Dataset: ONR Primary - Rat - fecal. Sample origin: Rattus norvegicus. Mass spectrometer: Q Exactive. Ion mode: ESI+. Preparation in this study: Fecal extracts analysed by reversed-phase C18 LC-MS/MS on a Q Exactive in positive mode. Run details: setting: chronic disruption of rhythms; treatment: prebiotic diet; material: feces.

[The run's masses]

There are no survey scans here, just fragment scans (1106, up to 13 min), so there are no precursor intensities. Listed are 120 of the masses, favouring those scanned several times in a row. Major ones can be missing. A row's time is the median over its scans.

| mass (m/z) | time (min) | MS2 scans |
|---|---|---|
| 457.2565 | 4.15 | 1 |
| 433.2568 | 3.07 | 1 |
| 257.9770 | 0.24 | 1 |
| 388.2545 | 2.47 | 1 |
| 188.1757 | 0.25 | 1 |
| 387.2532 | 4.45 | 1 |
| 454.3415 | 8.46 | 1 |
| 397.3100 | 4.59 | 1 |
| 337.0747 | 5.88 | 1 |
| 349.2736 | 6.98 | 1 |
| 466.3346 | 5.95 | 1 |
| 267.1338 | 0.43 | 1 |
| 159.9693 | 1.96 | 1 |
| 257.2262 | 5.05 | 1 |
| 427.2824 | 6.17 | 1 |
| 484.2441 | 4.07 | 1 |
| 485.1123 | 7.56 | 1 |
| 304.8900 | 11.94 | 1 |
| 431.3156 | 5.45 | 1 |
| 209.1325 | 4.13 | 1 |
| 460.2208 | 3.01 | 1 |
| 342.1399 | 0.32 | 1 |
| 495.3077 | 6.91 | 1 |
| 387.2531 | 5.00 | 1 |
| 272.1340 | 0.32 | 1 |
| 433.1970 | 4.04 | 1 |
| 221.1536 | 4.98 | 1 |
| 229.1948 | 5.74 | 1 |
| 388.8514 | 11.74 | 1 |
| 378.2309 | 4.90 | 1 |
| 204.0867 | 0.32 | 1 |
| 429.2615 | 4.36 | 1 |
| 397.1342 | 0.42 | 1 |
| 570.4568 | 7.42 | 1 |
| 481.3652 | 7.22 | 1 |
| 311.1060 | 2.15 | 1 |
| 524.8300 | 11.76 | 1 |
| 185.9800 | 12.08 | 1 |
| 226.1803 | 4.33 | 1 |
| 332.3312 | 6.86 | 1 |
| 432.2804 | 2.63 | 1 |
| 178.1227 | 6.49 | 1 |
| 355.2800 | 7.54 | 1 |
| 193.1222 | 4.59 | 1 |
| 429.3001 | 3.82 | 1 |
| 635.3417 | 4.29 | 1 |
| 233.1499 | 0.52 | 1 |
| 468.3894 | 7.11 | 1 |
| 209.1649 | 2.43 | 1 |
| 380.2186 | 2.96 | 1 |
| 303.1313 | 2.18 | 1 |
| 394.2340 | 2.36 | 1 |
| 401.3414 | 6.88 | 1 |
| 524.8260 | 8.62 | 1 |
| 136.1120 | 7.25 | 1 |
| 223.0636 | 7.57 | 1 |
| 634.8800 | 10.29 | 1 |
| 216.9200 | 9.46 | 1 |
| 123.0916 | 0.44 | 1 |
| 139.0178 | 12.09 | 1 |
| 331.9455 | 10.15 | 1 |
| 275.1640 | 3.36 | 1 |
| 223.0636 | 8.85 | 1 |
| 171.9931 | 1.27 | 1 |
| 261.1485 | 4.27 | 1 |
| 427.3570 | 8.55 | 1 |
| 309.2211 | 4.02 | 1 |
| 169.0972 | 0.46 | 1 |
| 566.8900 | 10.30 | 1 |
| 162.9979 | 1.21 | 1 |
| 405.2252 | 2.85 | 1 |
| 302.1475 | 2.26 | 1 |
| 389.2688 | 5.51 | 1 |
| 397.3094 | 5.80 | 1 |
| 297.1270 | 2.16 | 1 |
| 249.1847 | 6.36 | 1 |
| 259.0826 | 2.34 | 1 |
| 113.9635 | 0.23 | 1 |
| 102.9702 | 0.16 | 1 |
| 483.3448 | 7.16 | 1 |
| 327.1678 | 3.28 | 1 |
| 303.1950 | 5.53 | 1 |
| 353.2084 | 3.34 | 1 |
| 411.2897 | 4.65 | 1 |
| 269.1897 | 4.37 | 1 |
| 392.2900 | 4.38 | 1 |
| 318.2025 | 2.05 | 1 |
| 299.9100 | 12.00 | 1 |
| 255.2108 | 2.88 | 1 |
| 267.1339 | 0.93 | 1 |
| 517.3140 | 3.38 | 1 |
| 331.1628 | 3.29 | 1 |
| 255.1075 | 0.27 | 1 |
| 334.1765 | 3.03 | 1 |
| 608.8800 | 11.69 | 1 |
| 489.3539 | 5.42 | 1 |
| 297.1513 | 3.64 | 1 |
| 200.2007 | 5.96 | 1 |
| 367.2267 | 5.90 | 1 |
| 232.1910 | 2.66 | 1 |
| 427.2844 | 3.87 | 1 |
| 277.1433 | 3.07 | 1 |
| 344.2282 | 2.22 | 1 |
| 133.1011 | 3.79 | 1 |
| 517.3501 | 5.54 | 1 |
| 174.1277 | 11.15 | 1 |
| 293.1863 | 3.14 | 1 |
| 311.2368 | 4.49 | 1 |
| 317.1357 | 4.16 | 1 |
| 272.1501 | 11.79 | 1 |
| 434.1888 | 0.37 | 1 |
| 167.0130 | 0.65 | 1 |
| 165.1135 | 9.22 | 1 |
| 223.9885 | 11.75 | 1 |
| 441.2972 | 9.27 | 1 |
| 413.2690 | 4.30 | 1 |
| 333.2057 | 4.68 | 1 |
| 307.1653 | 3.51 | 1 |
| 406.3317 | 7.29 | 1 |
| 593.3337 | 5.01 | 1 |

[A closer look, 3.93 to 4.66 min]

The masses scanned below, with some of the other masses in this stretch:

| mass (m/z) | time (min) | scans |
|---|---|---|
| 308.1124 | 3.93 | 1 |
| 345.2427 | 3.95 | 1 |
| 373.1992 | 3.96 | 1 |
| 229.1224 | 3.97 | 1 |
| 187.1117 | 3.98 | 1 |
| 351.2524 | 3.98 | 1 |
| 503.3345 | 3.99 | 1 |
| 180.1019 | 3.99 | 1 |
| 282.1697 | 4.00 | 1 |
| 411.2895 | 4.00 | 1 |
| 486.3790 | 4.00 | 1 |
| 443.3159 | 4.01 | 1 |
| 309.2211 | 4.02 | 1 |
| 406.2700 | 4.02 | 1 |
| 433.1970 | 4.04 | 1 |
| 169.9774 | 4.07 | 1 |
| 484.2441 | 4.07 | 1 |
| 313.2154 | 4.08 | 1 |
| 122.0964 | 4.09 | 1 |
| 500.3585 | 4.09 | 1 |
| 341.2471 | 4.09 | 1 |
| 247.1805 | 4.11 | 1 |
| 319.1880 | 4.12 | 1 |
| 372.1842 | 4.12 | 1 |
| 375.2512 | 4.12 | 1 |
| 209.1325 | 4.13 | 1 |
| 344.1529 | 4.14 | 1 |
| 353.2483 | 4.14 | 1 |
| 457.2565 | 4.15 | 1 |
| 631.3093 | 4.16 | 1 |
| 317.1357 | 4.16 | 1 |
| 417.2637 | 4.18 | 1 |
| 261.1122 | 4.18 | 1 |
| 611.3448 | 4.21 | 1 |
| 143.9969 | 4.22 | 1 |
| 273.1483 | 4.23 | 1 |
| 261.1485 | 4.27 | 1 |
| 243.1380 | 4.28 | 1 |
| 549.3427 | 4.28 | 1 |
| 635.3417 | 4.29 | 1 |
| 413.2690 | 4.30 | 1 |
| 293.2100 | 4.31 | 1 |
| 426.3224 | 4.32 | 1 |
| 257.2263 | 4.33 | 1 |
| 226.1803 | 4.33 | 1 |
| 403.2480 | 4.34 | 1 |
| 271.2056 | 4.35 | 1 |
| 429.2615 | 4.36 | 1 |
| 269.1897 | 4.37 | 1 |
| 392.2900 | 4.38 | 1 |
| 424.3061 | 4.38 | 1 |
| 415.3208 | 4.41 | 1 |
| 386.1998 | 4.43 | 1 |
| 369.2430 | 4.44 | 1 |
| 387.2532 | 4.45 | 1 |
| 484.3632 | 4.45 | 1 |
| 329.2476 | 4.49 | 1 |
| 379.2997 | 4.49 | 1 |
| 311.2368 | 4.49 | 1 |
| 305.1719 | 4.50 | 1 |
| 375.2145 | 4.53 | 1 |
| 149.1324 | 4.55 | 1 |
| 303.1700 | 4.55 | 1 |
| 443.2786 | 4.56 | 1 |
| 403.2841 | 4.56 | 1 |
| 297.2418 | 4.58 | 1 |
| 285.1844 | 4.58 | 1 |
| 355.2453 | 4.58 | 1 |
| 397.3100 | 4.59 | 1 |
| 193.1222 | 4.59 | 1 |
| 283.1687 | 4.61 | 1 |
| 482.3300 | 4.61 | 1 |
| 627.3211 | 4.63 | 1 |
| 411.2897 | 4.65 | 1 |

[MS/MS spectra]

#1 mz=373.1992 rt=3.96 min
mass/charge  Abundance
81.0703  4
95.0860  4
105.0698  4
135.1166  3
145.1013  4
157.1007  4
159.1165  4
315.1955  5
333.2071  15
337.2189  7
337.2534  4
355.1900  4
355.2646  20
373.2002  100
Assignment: Ion C20H30NaO5+, likely [M+Na]+ of C20H30O5; structure open.
Peak formulas, by exact mass: 81.0703 C6H9+; 95.0860 C7H11+; 105.0698 C8H9+; 135.1166 C10H15+; 145.1013 C11H13+; 157.1007 C12H13+; 159.1165 C12H15+; 315.1955 C20H27O3+; 333.2071 C20H29O4+ (loss of HNaO); 355.1900 C20H28NaO4+ (loss of H2O); 373.2002 precursor

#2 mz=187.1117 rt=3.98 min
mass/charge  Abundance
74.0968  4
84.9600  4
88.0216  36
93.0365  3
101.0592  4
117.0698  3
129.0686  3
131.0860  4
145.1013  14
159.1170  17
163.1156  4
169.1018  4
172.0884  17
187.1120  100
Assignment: The ion is C13H15O+. A better scan would help confirm this.
Peak formulas, by exact mass: 117.0698 C9H9+ (loss of C4H6O); 131.0860 C10H11+ (loss of C3H4O); 145.1013 C11H13+ (loss of C2H2O); 159.1170 C12H15+ (loss of CO); 169.1018 C13H13+ (loss of H2O); 172.0884 C12H12O+•; 187.1120 precursor

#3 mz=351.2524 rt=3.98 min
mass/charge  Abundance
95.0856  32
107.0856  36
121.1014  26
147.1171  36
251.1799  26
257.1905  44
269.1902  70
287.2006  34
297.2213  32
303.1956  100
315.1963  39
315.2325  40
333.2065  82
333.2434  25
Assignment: Tentative composition C21H35O4+.
Peak formulas, by exact mass: 95.0856 C7H11+; 107.0856 C8H11+; 121.1014 C9H13+; 147.1171 C11H15+; 251.1799 C19H23+; 257.1905 C18H25O+; 269.1902 C19H25O+; 287.2006 C19H27O2+; 297.2213 C21H29O+ (loss of 3 H2O); 303.1956 C19H27O3+; 315.2325 C21H31O2+ (loss of 2 H2O); 333.2434 C21H33O3+ (loss of H2O)
Ranked candidates for C21H34O4 [M+H]+: 3alpha,20alpha,21-Trihydroxy-5beta-pregnane-11-one, CC12CC(=O)C3C(CCC4CC(O)CCC43C)C1CCC2C(O)CO 0.13; Pregnanetriolone, CC(O)C1(O)CCC2C3CCC4CC(O)CCC4(C)C3C(=O)CC21C 0.06; something else 0.81

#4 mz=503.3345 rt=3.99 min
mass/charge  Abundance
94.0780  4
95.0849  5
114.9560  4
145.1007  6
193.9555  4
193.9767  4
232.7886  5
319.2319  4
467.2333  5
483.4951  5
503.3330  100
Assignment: [M+Na]+ of C28H48O6; best candidate, uncertain: Brassinolide, CC(C)C(C)C(O)C(O)C(C)C1CCC2C3COC(=O)C4CC(O)C(O)CC4(C)C3CCC12C.

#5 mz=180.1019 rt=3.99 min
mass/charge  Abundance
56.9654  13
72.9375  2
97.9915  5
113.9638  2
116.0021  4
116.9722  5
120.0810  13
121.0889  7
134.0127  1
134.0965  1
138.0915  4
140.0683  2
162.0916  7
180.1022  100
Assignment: The ion is C10H14NO2+.

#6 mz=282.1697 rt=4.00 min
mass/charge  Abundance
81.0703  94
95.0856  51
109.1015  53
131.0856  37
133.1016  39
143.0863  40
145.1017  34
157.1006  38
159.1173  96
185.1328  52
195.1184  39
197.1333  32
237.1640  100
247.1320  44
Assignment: Ion C15H24NO4+, likely [M+NH4]+ of C15H20O4; structure open.
Peak formulas, by exact mass: 81.0703 C6H9+; 95.0856 C7H11+; 109.1015 C8H13+; 131.0856 C10H11+; 133.1016 C10H13+; 143.0863 C11H11+; 145.1017 C11H13+; 157.1006 C12H13+; 159.1173 C12H15+; 185.1328 C14H17+

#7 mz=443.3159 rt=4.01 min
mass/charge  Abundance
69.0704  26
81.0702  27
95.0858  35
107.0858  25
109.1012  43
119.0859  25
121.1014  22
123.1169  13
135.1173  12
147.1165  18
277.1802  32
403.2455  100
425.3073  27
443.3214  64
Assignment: Losses from the precursor: H2O to 425.3073. Small ions: 147.1165 C11H15+, 135.1173 C10H15+, 123.1169 C9H15+, 121.1014 C9H13+, 119.0859 C9H11+, 109.1012 C8H13+, 107.0858 C8H11+, 95.0858 C7H11+, 81.0702 C6H9+, 69.0704 C5H9+.

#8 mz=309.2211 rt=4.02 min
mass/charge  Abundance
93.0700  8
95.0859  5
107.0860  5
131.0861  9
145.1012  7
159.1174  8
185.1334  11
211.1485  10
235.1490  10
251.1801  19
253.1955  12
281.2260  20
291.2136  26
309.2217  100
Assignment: The ion is C22H29O+.
Peak formulas, by exact mass: 93.0700 C7H9+; 95.0859 C7H11+; 107.0860 C8H11+; 131.0861 C10H11+; 145.1012 C11H13+; 159.1174 C12H15+; 185.1334 C14H17+; 211.1485 C16H19+ (loss of C6H10O); 235.1490 C18H19+ (loss of C4H10O); 251.1801 C19H23+ (loss of C3H6O); 253.1955 C19H25+ (loss of C3H4O); 281.2260 C21H29+ (loss of CO); 309.2217 precursor

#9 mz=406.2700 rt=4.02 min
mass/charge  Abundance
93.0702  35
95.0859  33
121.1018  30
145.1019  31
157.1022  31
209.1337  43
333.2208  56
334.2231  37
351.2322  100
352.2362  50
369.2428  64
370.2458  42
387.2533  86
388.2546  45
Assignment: Small ions: 145.1019 C11H13+, 121.1018 C9H13+, 95.0859 C7H11+, 93.0702 C7H9+. Ranked ion formulas (unconfirmed): C22H36N3O4+ 0.19.

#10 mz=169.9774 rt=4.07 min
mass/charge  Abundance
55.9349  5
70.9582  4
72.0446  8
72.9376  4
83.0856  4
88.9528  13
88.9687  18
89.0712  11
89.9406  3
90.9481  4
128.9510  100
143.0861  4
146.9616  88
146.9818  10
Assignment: Reads as inorganic or metal-containing ion.

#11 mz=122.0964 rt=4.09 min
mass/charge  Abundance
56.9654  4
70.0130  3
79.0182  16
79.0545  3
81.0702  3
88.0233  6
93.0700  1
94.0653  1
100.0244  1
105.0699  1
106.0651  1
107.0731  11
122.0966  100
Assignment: Ion C8H12N+, likely [M+H]+ of C8H11N; structure open.

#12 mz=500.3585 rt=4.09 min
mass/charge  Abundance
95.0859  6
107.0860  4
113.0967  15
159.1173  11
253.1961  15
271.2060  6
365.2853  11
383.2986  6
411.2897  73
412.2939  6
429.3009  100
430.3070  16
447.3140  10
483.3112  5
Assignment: [M+NH4]+ of C27H46O7; a weak lead is CC(CCC(=O)C(O)C(O)CO)C1CCC2C3C(O)CC4CC(O)CCC4(C)C3CC(O)C12C or something close to it. Class: Steroids and steroid derivatives.
Peak formulas, by exact mass: 95.0859 C7H11+; 107.0860 C8H11+; 113.0967 C7H13O+; 159.1173 C12H15+; 253.1961 C19H25+; 271.2060 C19H27O+; 365.2853 C26H37O+; 411.2897 C27H39O3+; 429.3009 C27H41O4+

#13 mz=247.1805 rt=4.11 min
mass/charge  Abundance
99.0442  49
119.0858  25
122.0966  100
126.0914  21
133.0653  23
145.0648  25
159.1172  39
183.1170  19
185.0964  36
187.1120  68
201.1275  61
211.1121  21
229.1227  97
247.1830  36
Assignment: The ion is C15H23N2O+. A better scan would help confirm this.
Peak formulas, by exact mass: 119.0858 C9H11+; 122.0966 C8H12N+; 126.0914 C7H12NO+; 133.0653 C9H9O+; 145.0648 C10H9O+; 159.1172 C12H15+ (loss of C3H8N2O); 183.1170 C14H15+; 187.1120 C13H15O+ (loss of C2H8N2); 201.1275 C14H17O+ (loss of CH6N2); 247.1830 precursor

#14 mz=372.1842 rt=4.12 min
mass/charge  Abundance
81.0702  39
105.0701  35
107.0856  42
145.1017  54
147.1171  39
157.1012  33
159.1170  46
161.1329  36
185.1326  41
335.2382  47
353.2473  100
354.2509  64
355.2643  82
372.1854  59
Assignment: Small ions: 161.1329 C12H17+, 159.1170 C12H15+, 157.1012 C12H13+, 147.1171 C11H15+, 145.1017 C11H13+, 107.0856 C8H11+, 105.0701 C8H9+, 81.0702 C6H9+.

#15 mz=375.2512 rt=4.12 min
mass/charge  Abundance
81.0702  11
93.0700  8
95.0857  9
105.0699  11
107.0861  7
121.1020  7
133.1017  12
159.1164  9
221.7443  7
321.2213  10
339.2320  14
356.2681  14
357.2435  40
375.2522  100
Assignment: Tentative composition C23H35O4+. A better scan would help confirm this.
Peak formulas, by exact mass: 81.0702 C6H9+; 93.0700 C7H9+; 95.0857 C7H11+; 105.0699 C8H9+; 107.0861 C8H11+; 121.1020 C9H13+; 133.1017 C10H13+; 159.1164 C12H15+; 321.2213 C23H29O+ (loss of 3 H2O); 339.2320 C23H31O2+ (loss of 2 H2O); 357.2435 C23H33O3+ (loss of H2O); 375.2522 precursor
Ranked candidates for C23H34O4 [M+H]+: Rostafuroxin, CC12CCC(O)CC1CCC1C2CCC2(C)C(O)(c3ccoc3)CCC12O 0.13; Digitoxigenin, CC12CCC(O)CC1CCC1C2CCC2(C)C(C3=CC(=O)OC3)CCC12O 0.12; something else 0.75

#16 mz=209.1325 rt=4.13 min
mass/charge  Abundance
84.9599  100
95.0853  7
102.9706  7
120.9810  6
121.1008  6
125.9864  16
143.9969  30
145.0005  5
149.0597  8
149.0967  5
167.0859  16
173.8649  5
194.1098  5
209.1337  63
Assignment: Tentative composition C16H17+. May be an in-source fragment. Much of the strong signal is not assigned to this ion.

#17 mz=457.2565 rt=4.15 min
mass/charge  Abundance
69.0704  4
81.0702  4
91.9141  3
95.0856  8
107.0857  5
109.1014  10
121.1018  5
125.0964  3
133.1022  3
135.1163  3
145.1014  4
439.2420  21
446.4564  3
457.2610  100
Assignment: Small ions: 145.1014 C11H13+, 135.1163 C10H15+, 125.0964 C8H13O+, 121.1018 C9H13+, 109.1014 C8H13+, 107.0857 C8H11+, 95.0856 C7H11+, 81.0702 C6H9+, 69.0704 C5H9+.

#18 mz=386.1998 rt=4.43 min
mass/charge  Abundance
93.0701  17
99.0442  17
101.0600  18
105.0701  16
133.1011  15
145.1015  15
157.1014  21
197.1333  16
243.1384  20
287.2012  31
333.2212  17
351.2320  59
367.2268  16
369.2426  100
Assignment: Small ions: 157.1014 C12H13+, 145.1015 C11H13+, 133.1011 C10H13+, 105.0701 C8H9+, 101.0600 C5H9O2+, 99.0442 C5H7O2+, 93.0701 C7H9+.

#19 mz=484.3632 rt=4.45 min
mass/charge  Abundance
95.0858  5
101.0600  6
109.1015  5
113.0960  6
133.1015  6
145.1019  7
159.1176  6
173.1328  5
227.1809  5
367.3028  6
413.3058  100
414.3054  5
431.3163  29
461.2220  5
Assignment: Ion C27H50NO6+, likely [M+NH4]+ of C27H46O6; structure open. Class: Steroids and steroid derivatives.
Peak formulas, by exact mass: 95.0858 C7H11+; 101.0600 C5H9O2+; 109.1015 C8H13+; 113.0960 C7H13O+; 133.1015 C10H13+; 145.1019 C11H13+; 159.1176 C12H15+; 173.1328 C13H17+; 413.3058 C27H41O3+; 431.3163 C27H43O4+ (loss of 2 H2O + NH3)
Ranked candidates for C27H46O6 [M+NH4]+: CC(CCC(O)C(C)C(=O)O)C1CCC2C3C(O)CC4CC(O)CCC4(C)C3CC(O)C12C 0.17; CC(CCCC(C)(O)C(=O)O)C1CCC2C3C(O)CC4CC(O)CCC4(C)C3CC(O)C12C 0.09; CC(CCCC(C)C1CCC2C3C(O)CC4CC(O)C(O)CC4(C)C3CC(O)C12C)C(=O)O 0.05; CC(CC(O)CC(C)C1CCC2C3C(O)CC4CC(O)CCC4(C)C3CC(O)C12C)C(=O)O 0.04; CC(CCC(O)C(C)C(=O)O)C1C(O)CC2C3C(O)CC4CC(O)CCC4(C)C3CCC21C 0.03; something else 0.62

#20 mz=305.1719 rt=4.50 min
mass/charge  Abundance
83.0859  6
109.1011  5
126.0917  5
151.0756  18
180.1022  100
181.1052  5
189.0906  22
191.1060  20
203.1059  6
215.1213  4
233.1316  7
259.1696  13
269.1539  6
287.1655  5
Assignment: Tentative composition C18H25O4+. Much of the strong signal is not assigned to this ion.

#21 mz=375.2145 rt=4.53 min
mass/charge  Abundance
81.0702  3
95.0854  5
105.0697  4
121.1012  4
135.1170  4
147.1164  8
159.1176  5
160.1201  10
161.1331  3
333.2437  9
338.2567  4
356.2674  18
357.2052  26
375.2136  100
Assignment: Ion C20H32NaO5+, likely [M+Na]+ of C20H32O5; structure open.
Peak formulas, by exact mass: 81.0702 C6H9+; 95.0854 C7H11+; 105.0697 C8H9+; 121.1012 C9H13+; 135.1170 C10H15+; 147.1164 C11H15+; 159.1176 C12H15+; 161.1331 C12H17+; 357.2052 C20H30NaO4+ (loss of H2O); 375.2136 precursor
Ranked candidates for C20H32O5 [M+Na]+: Thromboxane A2, CCCCCC(O)C=CC1OC2CC(O2)C1CC=CCCCC(=O)O 0.24; something else 0.76

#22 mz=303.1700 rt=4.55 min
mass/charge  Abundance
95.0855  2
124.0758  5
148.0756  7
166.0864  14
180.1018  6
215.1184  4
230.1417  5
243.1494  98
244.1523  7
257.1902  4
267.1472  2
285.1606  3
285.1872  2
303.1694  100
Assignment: [M+H]+ of C17H22N2O3; a weak lead is CCC1=C(C)C(=O)NC1=Cc1[nH]c(C)c(CCC(=O)O)c1C or something close to it.
Peak formulas, by exact mass: 124.0758 C7H10NO+; 148.0756 C9H10NO+; 166.0864 C9H12NO2+; 180.1018 C10H14NO2+; 215.1184 C13H15N2O+ (loss of C4H8O2); 243.1494 C15H19N2O+ (loss of C2H4O2); 303.1694 precursor
Ranked candidates for C17H22N2O3 [M+H]+: CCC1=C(C)C(=O)NC1=Cc1[nH]c(C)c(CCC(=O)O)c1C 0.29; CCC1=C(CC)C(=Cc2[nH]cc(CCC(=O)O)c2C)NC1=O 0.05; CCC1=C(C)C(=O)NC1=Cc1cc(C)c(CCCC(=O)O)[nH]1 0.04; something else 0.62

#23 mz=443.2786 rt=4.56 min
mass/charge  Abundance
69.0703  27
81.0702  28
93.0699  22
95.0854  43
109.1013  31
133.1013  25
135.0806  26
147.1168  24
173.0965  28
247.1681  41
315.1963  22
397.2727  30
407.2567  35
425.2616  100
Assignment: Tentative composition C27H39O5+. Another ion of the same compound would help confirm this.
Peak formulas, by exact mass: 69.0703 C5H9+; 81.0702 C6H9+; 93.0699 C7H9+; 95.0854 C7H11+; 109.1013 C8H13+; 133.1013 C10H13+; 135.0806 C9H11O+; 147.1168 C11H15+; 173.0965 C12H13O+; 315.1963 C20H27O3+; 397.2727 C26H37O3+ (loss of CH2O2); 407.2567 C27H35O3+ (loss of 2 H2O)

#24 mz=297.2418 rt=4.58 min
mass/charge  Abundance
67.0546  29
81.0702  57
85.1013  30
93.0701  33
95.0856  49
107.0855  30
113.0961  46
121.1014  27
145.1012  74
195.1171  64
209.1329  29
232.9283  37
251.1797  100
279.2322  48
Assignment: The ion is C18H33O3+.
Peak formulas, by exact mass: 67.0546 C5H7+; 81.0702 C6H9+; 85.1013 C6H13+; 93.0701 C7H9+; 95.0856 C7H11+; 107.0855 C8H11+; 113.0961 C7H13O+; 121.1014 C9H13+; 145.1012 C11H13+; 279.2322 C18H31O2+ (loss of H2O)

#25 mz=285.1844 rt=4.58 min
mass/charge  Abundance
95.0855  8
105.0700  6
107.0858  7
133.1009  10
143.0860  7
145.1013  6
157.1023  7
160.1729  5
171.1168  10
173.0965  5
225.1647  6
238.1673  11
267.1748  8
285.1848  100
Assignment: The ion is C19H25O2+.
Peak formulas, by exact mass: 95.0855 C7H11+; 105.0700 C8H9+; 107.0858 C8H11+; 133.1009 C10H13+; 143.0860 C11H11+; 145.1013 C11H13+; 157.1023 C12H13+; 171.1168 C13H15+; 173.0965 C12H13O+; 225.1647 C17H21+ (loss of C2H4O2); 267.1748 C19H23O+ (loss of H2O); 285.1848 precursor
Ranked candidates: CC1=CC2=CC(=O)CCC2C2CCC3(C)C(=O)CCC3C12 as [M+H]+ 0.05; CC12CCC(O)CC1=CC(O)C1C2CCC2(C)C(O)C(=O)CC12 as [M+H-2H2O]+ 0.04; CC1CC2=C3CCC4(C)C(=O)CCC4C3CCC2=CC1=O as [M+H]+ 0.03; something else 0.88

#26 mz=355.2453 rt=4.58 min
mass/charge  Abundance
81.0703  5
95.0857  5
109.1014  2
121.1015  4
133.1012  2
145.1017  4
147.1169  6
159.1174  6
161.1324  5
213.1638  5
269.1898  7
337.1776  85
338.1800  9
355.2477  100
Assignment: Small ions: 161.1324 C12H17+, 159.1174 C12H15+, 147.1169 C11H15+, 95.0857 C7H11+, 81.0703 C6H9+.

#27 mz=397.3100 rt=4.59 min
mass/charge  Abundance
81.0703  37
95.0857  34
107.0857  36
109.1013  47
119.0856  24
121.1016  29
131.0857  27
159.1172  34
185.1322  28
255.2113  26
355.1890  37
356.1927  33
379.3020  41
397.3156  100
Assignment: Small ions: 159.1172 C12H15+, 131.0857 C10H11+, 121.1016 C9H13+, 119.0856 C9H11+, 109.1013 C8H13+, 107.0857 C8H11+, 95.0857 C7H11+, 81.0703 C6H9+.

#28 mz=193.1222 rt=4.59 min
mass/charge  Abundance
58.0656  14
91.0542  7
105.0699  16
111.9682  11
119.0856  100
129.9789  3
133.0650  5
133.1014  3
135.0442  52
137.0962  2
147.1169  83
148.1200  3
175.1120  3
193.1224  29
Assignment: Ion C12H17O2+, likely [M+H]+ of C12H16O2; structure open.
Peak formulas, by exact mass: 91.0542 C7H7+; 105.0699 C8H9+ (loss of C4H8O2); 119.0856 C9H11+ (loss of C3H6O2); 133.0650 C9H9O+ (loss of C3H8O); 135.0442 C8H7O2+ (loss of C4H10); 147.1169 C11H15+ (loss of CH2O2); 193.1224 precursor

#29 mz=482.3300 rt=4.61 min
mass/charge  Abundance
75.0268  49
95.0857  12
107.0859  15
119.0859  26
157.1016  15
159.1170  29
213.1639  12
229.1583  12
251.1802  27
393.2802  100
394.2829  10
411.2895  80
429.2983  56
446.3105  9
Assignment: Tentative composition C27H48NO4S+.

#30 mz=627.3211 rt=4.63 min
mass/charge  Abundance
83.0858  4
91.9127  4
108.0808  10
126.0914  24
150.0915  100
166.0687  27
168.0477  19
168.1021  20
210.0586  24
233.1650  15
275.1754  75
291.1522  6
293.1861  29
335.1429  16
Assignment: Tentative composition C33H47N4O6S+.
Peak formulas, by exact mass: 83.0858 C6H11+; 108.0808 C7H10N+; 126.0914 C7H12NO+; 150.0915 C9H12NO+; 166.0687 C9H12NS+; 168.0477 C8H10NOS+; 168.1021 C9H14NO2+; 210.0586 C10H12NO2S+; 233.1650 C14H21N2O+; 275.1754 C16H23N2O2+; 291.1522 C16H23N2OS+; 293.1861 C16H25N2O3+

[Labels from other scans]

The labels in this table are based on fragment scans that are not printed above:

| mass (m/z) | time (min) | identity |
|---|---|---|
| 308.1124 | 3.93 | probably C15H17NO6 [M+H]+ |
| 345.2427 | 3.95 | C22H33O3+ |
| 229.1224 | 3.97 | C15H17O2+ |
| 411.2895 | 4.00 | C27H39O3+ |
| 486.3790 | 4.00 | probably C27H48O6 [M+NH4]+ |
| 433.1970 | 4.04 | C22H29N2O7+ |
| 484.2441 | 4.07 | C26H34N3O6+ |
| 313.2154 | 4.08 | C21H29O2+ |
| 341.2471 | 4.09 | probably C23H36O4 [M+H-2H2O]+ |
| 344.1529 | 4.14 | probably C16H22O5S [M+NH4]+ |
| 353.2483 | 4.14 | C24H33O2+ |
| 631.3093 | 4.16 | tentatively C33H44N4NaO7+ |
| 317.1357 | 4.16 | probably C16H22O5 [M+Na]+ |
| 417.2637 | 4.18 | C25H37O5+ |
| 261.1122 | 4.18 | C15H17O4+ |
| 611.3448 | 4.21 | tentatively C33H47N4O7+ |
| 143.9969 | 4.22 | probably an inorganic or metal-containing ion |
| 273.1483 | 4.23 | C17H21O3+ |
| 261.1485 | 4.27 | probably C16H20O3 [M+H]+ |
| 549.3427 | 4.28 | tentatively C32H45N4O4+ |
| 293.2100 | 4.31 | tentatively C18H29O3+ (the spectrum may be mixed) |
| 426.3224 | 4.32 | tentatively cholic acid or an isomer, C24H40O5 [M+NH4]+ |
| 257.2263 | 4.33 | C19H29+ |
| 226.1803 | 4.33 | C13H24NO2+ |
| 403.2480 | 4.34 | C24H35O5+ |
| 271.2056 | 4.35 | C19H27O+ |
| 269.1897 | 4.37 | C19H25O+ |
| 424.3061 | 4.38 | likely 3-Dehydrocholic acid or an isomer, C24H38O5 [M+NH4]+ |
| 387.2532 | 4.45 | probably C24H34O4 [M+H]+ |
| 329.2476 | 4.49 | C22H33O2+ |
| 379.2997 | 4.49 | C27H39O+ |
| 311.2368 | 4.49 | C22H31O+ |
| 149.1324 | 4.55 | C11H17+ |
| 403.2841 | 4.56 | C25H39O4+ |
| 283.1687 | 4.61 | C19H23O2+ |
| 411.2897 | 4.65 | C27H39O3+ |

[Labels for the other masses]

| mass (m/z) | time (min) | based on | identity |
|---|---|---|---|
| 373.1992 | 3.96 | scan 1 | probably C20H30O5 [M+Na]+ |
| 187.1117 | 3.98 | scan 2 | probably C13H15O+ |
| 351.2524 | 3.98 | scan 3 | tentatively C21H35O4+ |
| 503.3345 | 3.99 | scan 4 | tentatively Brassinolide, C28H48O6 [M+Na]+ |
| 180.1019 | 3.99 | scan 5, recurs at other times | probably C10H14NO2+ (perhaps background, or a peak's tail) |
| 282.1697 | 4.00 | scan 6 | probably C15H20O4 [M+NH4]+ |
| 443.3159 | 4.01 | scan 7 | unlabelled |
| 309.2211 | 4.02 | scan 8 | C22H29O+ |
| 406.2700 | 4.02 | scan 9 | unlabelled |
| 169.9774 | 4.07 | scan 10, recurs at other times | probably an inorganic or metal-containing ion (perhaps background, or a peak's tail) |
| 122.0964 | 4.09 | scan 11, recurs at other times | probably C8H11N [M+H]+ (perhaps background, or a peak's tail) |
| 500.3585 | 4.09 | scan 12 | tentatively CC(CCC(=O)C(O)C(O)CO)C1CCC2C3C(O)CC4CC(O)CCC4(C)C3CC(O)C12C or an isomer, C27H46O7 [M+NH4]+ |
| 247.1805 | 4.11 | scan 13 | probably C15H23N2O+ |
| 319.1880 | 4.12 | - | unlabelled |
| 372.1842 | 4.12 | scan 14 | unlabelled |
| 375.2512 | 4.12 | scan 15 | tentatively C23H35O4+ |
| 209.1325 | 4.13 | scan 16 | tentatively C16H17+ (the spectrum may be mixed) |
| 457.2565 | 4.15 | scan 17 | unlabelled |
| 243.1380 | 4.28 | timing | probably [M+H-H2O]+ of the molecule that gives 261.1485 (C16H20O3) |
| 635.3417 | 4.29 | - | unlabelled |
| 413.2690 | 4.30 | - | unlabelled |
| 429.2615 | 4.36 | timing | probably [M+Na]+ of the molecule that gives 424.3061 (likely 3-Dehydrocholic acid or an isomer) |
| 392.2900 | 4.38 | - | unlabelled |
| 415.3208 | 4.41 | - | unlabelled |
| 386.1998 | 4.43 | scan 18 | unlabelled |
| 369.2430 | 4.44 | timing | probably [M+H-H2O]+ of the molecule that gives 387.2532 (C24H34O4) |
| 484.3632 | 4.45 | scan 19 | probably C27H46O6 [M+NH4]+ |
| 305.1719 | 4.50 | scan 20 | tentatively C18H25O4+ (the spectrum may be mixed) |
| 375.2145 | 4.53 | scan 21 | probably C20H32O5 [M+Na]+ |
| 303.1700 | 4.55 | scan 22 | tentatively CCC1=C(C)C(=O)NC1=Cc1[nH]c(C)c(CCC(=O)O)c1C or an isomer, C17H22N2O3 [M+H]+ |
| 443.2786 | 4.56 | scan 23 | tentatively C27H39O5+ |
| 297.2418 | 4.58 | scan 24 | C18H33O3+ |
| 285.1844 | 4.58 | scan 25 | C19H25O2+ |
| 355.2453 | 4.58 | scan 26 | unlabelled |
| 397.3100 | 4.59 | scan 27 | unlabelled |
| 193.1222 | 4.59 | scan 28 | probably C12H16O2 [M+H]+ |
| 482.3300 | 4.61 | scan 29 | tentatively C27H48NO4S+ |
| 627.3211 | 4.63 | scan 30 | tentatively C33H47N4O6S+ |

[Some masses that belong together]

- At 4.27 min, 2 masses probably come from one molecule, C16H20O3: 261.1485 [M+H]+ and 243.1380 [M+H-H2O]+.
- At 4.38 min, 2 masses probably come from one molecule, likely 3-Dehydrocholic acid or an isomer (C24H38O5): 424.3061 [M+NH4]+ and 429.2615 [M+Na]+.
- At 4.45 min, 2 masses probably come from one molecule, C24H34O4: 387.2532 [M+H]+ and 369.2430 [M+H-H2O]+.